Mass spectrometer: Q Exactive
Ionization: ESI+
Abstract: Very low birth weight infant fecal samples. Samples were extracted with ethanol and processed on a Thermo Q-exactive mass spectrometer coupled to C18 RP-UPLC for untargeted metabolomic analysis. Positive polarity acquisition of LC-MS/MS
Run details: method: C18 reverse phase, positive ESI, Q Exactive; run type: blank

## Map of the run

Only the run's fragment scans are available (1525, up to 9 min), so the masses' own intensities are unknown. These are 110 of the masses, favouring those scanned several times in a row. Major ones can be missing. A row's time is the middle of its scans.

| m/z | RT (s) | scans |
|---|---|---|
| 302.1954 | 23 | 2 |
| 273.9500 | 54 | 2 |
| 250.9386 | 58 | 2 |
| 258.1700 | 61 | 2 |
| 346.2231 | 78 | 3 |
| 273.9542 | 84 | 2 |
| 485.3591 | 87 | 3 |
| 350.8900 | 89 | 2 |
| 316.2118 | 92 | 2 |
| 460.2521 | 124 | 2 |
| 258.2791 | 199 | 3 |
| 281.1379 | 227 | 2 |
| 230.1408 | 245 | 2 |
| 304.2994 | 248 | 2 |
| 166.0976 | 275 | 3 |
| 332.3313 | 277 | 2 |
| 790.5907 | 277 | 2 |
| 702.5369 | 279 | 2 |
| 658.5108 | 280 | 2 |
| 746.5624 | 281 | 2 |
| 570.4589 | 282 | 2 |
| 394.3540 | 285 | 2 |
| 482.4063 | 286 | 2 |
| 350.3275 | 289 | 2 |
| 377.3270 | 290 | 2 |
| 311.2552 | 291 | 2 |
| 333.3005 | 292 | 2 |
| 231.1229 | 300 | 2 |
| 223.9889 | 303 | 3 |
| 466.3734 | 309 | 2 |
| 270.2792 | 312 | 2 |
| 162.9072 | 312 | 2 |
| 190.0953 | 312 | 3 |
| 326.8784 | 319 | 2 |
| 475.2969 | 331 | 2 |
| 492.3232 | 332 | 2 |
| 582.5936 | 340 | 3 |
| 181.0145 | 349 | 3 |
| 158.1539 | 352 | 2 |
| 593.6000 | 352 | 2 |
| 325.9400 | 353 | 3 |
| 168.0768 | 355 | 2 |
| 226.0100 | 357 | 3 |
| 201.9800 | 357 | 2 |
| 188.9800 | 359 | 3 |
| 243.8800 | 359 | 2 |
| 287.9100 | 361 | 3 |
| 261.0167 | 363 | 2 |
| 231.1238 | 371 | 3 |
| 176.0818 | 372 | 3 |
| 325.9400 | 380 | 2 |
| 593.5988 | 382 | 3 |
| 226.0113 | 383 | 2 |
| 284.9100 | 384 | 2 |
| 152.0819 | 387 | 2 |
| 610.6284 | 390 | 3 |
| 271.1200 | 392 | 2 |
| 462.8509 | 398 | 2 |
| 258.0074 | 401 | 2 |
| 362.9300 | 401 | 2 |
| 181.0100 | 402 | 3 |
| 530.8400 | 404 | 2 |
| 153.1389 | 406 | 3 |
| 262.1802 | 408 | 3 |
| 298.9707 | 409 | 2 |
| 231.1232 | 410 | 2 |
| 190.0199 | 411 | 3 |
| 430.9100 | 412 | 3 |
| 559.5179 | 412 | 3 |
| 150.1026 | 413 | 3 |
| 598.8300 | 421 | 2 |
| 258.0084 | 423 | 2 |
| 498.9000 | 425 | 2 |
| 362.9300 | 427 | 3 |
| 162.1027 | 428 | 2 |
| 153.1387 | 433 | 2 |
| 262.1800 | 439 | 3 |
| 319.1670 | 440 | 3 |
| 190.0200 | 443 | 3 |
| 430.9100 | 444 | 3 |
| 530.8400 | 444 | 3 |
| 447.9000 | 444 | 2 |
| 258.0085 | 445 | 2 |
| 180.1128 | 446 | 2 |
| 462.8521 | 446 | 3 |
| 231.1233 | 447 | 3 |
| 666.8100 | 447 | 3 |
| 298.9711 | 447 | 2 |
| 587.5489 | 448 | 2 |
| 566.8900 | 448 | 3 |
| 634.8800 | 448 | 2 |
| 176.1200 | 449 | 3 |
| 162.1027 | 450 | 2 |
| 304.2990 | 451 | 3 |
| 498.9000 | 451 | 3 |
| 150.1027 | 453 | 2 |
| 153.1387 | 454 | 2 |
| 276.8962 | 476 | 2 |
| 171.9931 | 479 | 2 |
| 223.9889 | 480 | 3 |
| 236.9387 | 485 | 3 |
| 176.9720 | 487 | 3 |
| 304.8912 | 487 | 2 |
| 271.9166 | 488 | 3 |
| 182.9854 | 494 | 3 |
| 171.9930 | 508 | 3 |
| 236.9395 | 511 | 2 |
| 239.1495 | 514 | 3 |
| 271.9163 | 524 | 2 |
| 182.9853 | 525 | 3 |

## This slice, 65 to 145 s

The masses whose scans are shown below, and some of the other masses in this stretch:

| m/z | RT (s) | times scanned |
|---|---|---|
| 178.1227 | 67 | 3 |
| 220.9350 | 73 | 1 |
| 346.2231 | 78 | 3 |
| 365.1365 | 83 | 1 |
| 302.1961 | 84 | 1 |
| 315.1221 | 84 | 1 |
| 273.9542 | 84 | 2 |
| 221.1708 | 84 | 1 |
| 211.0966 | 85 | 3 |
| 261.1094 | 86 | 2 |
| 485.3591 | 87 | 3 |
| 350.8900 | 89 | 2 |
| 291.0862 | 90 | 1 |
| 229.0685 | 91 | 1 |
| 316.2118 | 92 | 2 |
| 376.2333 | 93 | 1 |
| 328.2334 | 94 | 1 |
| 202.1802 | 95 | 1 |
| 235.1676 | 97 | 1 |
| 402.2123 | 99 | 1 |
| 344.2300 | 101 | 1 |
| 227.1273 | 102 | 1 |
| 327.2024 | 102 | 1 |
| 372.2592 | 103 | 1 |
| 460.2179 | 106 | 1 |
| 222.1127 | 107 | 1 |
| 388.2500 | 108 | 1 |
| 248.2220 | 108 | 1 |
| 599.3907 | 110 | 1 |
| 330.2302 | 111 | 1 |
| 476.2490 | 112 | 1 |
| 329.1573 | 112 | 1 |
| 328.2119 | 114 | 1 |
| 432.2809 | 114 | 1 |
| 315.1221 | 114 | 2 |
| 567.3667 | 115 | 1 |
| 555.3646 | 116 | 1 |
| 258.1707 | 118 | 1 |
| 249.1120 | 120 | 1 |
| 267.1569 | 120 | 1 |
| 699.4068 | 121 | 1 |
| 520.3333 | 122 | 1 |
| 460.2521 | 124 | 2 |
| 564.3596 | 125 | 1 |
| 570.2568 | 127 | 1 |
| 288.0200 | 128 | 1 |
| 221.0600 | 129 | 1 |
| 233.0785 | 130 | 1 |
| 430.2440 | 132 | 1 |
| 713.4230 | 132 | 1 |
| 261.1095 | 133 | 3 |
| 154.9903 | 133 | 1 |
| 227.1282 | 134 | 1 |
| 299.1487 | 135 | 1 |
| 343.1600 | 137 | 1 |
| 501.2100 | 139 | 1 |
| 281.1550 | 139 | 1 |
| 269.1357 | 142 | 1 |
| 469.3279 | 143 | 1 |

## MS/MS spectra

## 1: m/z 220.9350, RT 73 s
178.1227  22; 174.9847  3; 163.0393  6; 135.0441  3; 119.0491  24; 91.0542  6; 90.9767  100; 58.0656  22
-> Not annotated.

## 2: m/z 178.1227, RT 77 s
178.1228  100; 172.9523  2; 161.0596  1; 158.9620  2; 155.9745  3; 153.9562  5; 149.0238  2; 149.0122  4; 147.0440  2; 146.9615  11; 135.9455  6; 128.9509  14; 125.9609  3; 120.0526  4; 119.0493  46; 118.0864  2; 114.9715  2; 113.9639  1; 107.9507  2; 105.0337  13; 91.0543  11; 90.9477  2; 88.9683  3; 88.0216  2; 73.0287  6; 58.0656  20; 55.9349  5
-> C11H16NO+; most likely C11H16NO as [M]+. No structure assigned.
Peak assignments: 178.1228 C11H16NO+ precursor | 119.0493 C8H7O+ (C3H9N lost) | 105.0337 C7H5O+ (C4H11N lost) | 91.0543 C7H7+ (C4H9NO lost) | 58.0656 C3H8N+ (C8H8O lost)
Structure candidates for C11H16NO [M]+, most likely first: trimethyl(phenacyl)azanium, C[N+](C)(C)CC(=O)c1ccccc1, p=0.52 | other, p=0.48

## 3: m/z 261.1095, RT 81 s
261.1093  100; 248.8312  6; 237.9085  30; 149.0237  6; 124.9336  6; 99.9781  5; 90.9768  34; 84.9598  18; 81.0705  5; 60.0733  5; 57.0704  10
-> Ion formula probably C13H18NaO4+. A better scan would help confirm this.

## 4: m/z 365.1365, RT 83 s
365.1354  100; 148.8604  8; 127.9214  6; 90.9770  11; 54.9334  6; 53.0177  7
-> Ion formula probably C20H22NaO5+. A better scan would help confirm this.

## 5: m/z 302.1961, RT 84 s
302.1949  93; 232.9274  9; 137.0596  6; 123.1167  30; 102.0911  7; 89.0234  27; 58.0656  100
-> C15H28NO5+; most likely C15H27NO5 as [M+H]+. No structure assigned. Likely class: Fatty Acyls. A better scan would help confirm this.
Peak assignments: 302.1949 C15H28NO5+ precursor | 137.0596 C8H9O2+ | 123.1167 C9H15+ (C6H13NO5 lost) | 102.0911 C5H12NO+ | 89.0234 C3H5O3+ | 58.0656 C3H8N+

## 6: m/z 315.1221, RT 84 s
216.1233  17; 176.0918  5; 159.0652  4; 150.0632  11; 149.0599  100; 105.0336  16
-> [M+H]+ of C18H18O5, probably Diethylene glycol dibenzoate, O=C(OCCOCCOC(=O)c1ccccc1)c1ccccc1.
Peak assignments: 159.0652 C7H11O4+ (C11H8O lost) | 149.0599 C9H9O2+ (C9H10O3 lost) | 105.0336 C7H5O+ benzoyl
Structure candidates for C18H18O5 [M+H]+, most likely first: Diethylene glycol dibenzoate, O=C(OCCOCCOC(=O)c1ccccc1)c1ccccc1, p=0.83 | other, p=0.17

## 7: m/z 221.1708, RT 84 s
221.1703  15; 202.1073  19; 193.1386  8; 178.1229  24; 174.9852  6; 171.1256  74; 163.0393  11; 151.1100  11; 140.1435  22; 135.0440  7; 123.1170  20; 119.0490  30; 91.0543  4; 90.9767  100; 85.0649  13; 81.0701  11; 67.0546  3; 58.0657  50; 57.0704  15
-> Fragments with one fitting formula: 57.0704 C4H9+.

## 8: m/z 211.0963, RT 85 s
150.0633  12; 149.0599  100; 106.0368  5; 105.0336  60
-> Tentatively 2-(2-Hydroxyethoxy)ethyl benzoate, O=C(OCCOCCO)c1ccccc1 or a related isomer (C11H14O4, [M+H]+). Likely class: Benzene and substituted derivatives.
Peak assignments: 149.0599 C9H9O2+ (C2H6O2 lost) | 105.0336 C7H5O+ (C4H10O3 lost)
Structure candidates for C11H14O4 [M+H]+, most likely first: 2-(2-Hydroxyethoxy)ethyl benzoate, O=C(OCCOCCO)c1ccccc1, p=0.44 | other, p=0.56

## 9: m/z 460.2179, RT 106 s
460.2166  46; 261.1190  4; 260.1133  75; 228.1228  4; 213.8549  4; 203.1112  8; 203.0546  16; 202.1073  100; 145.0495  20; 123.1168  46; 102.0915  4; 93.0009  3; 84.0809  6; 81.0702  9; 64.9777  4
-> Ion formula probably C21H34NO10+.
Peak assignments: 460.2166 C21H34NO10+ precursor | 260.1133 C11H18NO6+ | 228.1228 C11H18NO4+ | 203.0546 C8H11O6+ | 202.1073 C9H16NO4+ | 145.0495 C6H9O4+ | 123.1168 C9H15+ | 102.0915 C5H12NO+ | 84.0809 C5H10N+ | 81.0702 C6H9+
Structure candidates for C21H33NO10 [M+H]+, most likely first: CC1(C)CC(OC(=O)CCC(=O)O)CC(C)(C)N1CCOC(=O)CCC(=O)OCC(=O)O (in silico), p=0.11 | other, p=0.89

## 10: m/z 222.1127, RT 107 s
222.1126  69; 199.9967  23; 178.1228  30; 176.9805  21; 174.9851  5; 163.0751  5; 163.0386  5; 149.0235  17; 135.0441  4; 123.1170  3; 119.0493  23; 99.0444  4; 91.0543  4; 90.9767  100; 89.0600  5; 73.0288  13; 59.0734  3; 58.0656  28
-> Ion formula probably C12H16NO3+.

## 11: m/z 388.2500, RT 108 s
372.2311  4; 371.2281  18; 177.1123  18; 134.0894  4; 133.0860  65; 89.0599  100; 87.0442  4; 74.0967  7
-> Ranked ion formulas (unconfirmed): C20H38NO4S+ 0.20. Fragments with one fitting formula: 89.0599 C4H9O2+, 74.0967 C4H12N+.

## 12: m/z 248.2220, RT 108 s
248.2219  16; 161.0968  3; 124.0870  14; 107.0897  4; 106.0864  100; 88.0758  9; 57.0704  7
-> C13H30NO3+; most likely C13H29NO3 as [M+H]+. No structure assigned. Likely class: Organonitrogen compounds.
Peak assignments: 248.2219 C13H30NO3+ precursor | 106.0864 C4H12NO2+ (C9H18O lost) | 88.0758 C4H10NO+ (C9H20O2 lost) | 57.0704 C4H9+ (C9H21NO3 lost)

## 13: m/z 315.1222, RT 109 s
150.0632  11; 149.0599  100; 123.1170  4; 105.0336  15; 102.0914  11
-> [M+H]+ of C18H18O5, probably Diethylene glycol dibenzoate, O=C(OCCOCCOC(=O)c1ccccc1)c1ccccc1.
Peak assignments: 149.0599 C9H9O2+ (C9H10O3 lost) | 105.0336 C7H5O+ benzoyl
Structure candidates for C18H18O5 [M+H]+, most likely first: Diethylene glycol dibenzoate, O=C(OCCOCCOC(=O)c1ccccc1)c1ccccc1, p=0.84 | other, p=0.16

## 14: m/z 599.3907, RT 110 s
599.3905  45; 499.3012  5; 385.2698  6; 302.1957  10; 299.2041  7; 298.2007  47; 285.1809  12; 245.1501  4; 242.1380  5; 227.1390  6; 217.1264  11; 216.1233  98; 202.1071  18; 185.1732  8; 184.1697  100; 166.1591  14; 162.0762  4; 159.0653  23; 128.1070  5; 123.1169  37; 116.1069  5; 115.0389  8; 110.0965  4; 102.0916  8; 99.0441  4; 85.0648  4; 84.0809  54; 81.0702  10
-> Ion formula probably C31H55N2O9+.
Peak assignments: 599.3905 C31H55N2O9+ precursor | 499.3012 C25H43N2O8+ (C6H12O lost) | 385.2698 C20H37N2O5+ | 302.1957 C15H28NO5+ | 298.2007 C16H28NO4+ | 285.1809 C14H25N2O4+ | 242.1380 C12H20NO4+ | 227.1390 C11H19N2O3+ | 216.1233 C10H18NO4+ | 202.1071 C9H16NO4+ | 184.1697 C11H22NO+ | 166.1591 C11H20N+ | 159.0653 C7H11O4+ | 128.1070 C7H14NO+ | 123.1169 C9H15+ | 116.1069 C6H14NO+ | 115.0389 C5H7O3+ | 110.0965 C7H12N+ | 102.0916 C5H12NO+ | 85.0648 C5H9O+ | 84.0809 C5H10N+ | 81.0702 C6H9+

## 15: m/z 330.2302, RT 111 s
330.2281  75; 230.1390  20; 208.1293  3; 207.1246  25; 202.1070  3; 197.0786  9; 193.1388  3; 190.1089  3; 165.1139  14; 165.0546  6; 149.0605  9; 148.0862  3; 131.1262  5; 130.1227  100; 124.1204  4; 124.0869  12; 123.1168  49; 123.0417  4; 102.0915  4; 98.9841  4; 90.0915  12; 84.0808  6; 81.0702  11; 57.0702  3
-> Ion formula probably C17H32NO5+. A better scan would help confirm this.
Peak assignments: 330.2281 C17H32NO5+ precursor | 230.1390 C11H20NO4+ (C6H12O lost) | 165.1139 C10H15NO+• | 165.0546 C9H9O3+ | 149.0605 C9H9O2+ | 130.1227 C7H16NO+ | 123.1168 C9H15+ | 90.0915 C4H12NO+ | 84.0808 C5H10N+ | 81.0702 C6H9+

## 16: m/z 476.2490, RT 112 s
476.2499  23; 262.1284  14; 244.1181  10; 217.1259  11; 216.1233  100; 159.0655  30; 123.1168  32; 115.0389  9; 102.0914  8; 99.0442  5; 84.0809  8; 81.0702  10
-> Ranked ion formulas (unconfirmed): C22H38NO10+ 0.49. Fragments with one fitting formula: 123.1168 C9H15+, 115.0389 C5H7O3+, 84.0809 C5H10N+, 81.0702 C6H9+.

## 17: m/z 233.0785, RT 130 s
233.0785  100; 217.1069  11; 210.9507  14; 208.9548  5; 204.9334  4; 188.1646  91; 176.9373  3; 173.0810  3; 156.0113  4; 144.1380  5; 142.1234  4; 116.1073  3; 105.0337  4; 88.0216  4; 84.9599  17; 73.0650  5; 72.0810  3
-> Reads as inorganic or metal-containing ion. A better scan would help confirm this.

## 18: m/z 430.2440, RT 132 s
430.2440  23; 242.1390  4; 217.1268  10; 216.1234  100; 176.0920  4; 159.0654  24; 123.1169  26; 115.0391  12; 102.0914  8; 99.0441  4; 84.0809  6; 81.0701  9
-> [M+H]+ of C21H35NO8, probably COC(=O)CCC(=O)OCCN1C(C)(C)CC(OC(=O)CCC(=O)OC)CC1(C)C. Likely class: Carboxylic acids and derivatives.
Peak assignments: 430.2440 C21H36NO8+ precursor | 216.1234 C10H18NO4+ | 176.0920 C7H14NO4+ | 159.0654 C7H11O4+ | 123.1169 C9H15+ | 115.0391 C5H7O3+ | 102.0914 C5H12NO+ | 99.0441 C5H7O2+ | 84.0809 C5H10N+ tetrahydropyridinium (piperidine type) | 81.0701 C6H9+
Structure candidates for C21H35NO8 [M+H]+, most likely first: COC(=O)CCC(=O)OCCN1C(C)(C)CC(OC(=O)CCC(=O)OC)CC1(C)C, p=0.78 | other, p=0.22

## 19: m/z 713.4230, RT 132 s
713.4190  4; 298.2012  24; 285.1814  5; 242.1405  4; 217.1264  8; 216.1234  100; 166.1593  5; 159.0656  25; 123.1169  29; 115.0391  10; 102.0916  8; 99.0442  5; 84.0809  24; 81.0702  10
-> Ion formula probably C36H61N2O12+.
Peak assignments: 713.4190 C36H61N2O12+ precursor | 298.2012 C16H28NO4+ | 285.1814 C14H25N2O4+ | 216.1234 C10H18NO4+ | 166.1593 C11H20N+ | 159.0656 C7H11O4+ | 123.1169 C9H15+ | 115.0391 C5H7O3+ | 102.0916 C5H12NO+ | 99.0442 C5H7O2+ | 84.0809 C5H10N+ | 81.0702 C6H9+

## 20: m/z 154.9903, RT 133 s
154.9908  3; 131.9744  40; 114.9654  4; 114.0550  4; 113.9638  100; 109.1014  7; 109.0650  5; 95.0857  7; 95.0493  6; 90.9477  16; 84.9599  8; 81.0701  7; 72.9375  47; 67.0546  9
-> Reads as inorganic or metal-containing ion.

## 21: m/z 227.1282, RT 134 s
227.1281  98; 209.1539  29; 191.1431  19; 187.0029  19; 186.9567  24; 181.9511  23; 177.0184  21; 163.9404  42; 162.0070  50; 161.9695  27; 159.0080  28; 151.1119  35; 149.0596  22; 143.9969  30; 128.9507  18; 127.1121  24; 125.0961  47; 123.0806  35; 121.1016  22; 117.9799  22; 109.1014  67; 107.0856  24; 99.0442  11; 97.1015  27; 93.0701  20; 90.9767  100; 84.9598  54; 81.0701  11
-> Ion formula probably C12H19O4+. Much of the strong signal is not assigned to this ion.

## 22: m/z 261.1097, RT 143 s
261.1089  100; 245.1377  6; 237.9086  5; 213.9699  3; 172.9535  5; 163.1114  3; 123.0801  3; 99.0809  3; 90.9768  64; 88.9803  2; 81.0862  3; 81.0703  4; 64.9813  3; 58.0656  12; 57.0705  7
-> Ion formula C13H18NaO4+; adduct and structure open. This ion alone may not settle the call.

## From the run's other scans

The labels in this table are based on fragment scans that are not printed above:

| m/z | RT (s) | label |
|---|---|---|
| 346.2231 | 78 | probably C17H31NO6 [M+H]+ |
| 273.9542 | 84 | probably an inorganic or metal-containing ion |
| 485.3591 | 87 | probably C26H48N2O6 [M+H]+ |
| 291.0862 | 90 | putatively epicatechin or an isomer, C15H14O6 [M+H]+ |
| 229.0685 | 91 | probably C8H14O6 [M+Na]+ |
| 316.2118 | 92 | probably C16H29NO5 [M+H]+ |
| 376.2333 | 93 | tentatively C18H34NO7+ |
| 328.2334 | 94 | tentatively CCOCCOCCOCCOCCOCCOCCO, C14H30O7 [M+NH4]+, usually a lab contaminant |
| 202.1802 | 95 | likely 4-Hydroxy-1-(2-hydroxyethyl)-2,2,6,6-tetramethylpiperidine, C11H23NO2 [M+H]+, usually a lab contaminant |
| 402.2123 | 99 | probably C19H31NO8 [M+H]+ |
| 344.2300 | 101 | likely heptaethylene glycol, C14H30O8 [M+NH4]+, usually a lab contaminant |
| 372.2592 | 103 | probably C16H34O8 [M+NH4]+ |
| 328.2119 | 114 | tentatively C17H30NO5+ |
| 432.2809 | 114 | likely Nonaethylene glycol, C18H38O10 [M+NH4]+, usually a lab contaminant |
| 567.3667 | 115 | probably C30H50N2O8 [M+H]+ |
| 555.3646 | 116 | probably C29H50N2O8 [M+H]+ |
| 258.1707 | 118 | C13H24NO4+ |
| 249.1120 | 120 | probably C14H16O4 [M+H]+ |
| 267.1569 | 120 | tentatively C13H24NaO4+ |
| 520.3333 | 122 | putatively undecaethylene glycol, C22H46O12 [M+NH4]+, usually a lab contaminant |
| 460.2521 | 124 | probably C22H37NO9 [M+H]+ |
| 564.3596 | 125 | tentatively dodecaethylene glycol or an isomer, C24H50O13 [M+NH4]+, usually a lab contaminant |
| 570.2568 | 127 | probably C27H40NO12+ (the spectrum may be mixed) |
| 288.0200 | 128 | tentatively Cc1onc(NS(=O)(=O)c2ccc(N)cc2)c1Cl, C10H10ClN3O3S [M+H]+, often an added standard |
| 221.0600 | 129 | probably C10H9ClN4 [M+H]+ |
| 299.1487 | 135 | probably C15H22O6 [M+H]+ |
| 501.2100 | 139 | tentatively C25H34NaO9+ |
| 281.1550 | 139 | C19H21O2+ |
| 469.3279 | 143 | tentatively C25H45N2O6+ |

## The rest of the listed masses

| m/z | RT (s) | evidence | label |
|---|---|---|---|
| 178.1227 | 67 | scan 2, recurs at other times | probably C11H16NO [M]+ (perhaps background, or a peak's tail) |
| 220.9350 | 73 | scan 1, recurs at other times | unlabelled (perhaps background, or a peak's tail) |
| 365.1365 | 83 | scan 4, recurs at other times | tentatively C20H22NaO5+ (perhaps background, or a peak's tail) |
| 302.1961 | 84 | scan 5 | probably C15H27NO5 [M+H]+ |
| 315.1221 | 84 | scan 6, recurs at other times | likely Diethylene glycol dibenzoate, C18H18O5 [M+H]+, usually a lab contaminant (perhaps background, or a peak's tail) |
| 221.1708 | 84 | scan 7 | unlabelled |
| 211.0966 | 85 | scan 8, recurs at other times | tentatively 2-(2-Hydroxyethoxy)ethyl benzoate or an isomer, C11H14O4 [M+H]+, usually a lab contaminant (perhaps background, or a peak's tail) |
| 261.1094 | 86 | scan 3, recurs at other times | tentatively C13H18NaO4+ (perhaps background, or a peak's tail) |
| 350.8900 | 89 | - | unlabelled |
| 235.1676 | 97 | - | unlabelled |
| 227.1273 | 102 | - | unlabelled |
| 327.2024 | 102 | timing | probably [M+H]+ of the molecule that gives 344.2300 (likely heptaethylene glycol), usually a lab contaminant |
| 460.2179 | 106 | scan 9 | tentatively C21H34NO10+ |
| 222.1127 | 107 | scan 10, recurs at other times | tentatively C12H16NO3+ (perhaps background, or a peak's tail) |
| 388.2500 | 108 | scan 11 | unlabelled |
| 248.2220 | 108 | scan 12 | probably C13H29NO3 [M+H]+ |
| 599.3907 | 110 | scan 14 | tentatively C31H55N2O9+ |
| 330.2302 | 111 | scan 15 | tentatively C17H32NO5+ |
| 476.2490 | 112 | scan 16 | unlabelled |
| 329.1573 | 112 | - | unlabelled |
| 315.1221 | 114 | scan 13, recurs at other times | likely Diethylene glycol dibenzoate, C18H18O5 [M+H]+, usually a lab contaminant (perhaps background, or a peak's tail) |
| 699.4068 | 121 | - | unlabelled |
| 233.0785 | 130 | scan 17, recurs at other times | probably an inorganic or metal-containing ion (perhaps background, or a peak's tail) |
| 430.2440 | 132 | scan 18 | likely COC(=O)CCC(=O)OCCN1C(C)(C)CC(OC(=O)CCC(=O)OC)CC1(C)C, C21H35NO8 [M+H]+, usually a lab contaminant |
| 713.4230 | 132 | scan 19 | tentatively C36H61N2O12+ |
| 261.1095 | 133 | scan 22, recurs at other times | probably C13H18NaO4+ (perhaps background, or a peak's tail) |
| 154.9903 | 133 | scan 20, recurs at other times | probably an inorganic or metal-containing ion (perhaps background, or a peak's tail) |
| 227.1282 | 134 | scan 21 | tentatively C12H19O4+ (the spectrum may be mixed) |
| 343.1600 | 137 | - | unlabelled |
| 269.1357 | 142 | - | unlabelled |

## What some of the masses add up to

- At 101 s, 2 masses probably come from one molecule, likely heptaethylene glycol (C14H30O8), usually a lab contaminant: 344.2300 [M+NH4]+ and 327.2024 [M+H]+.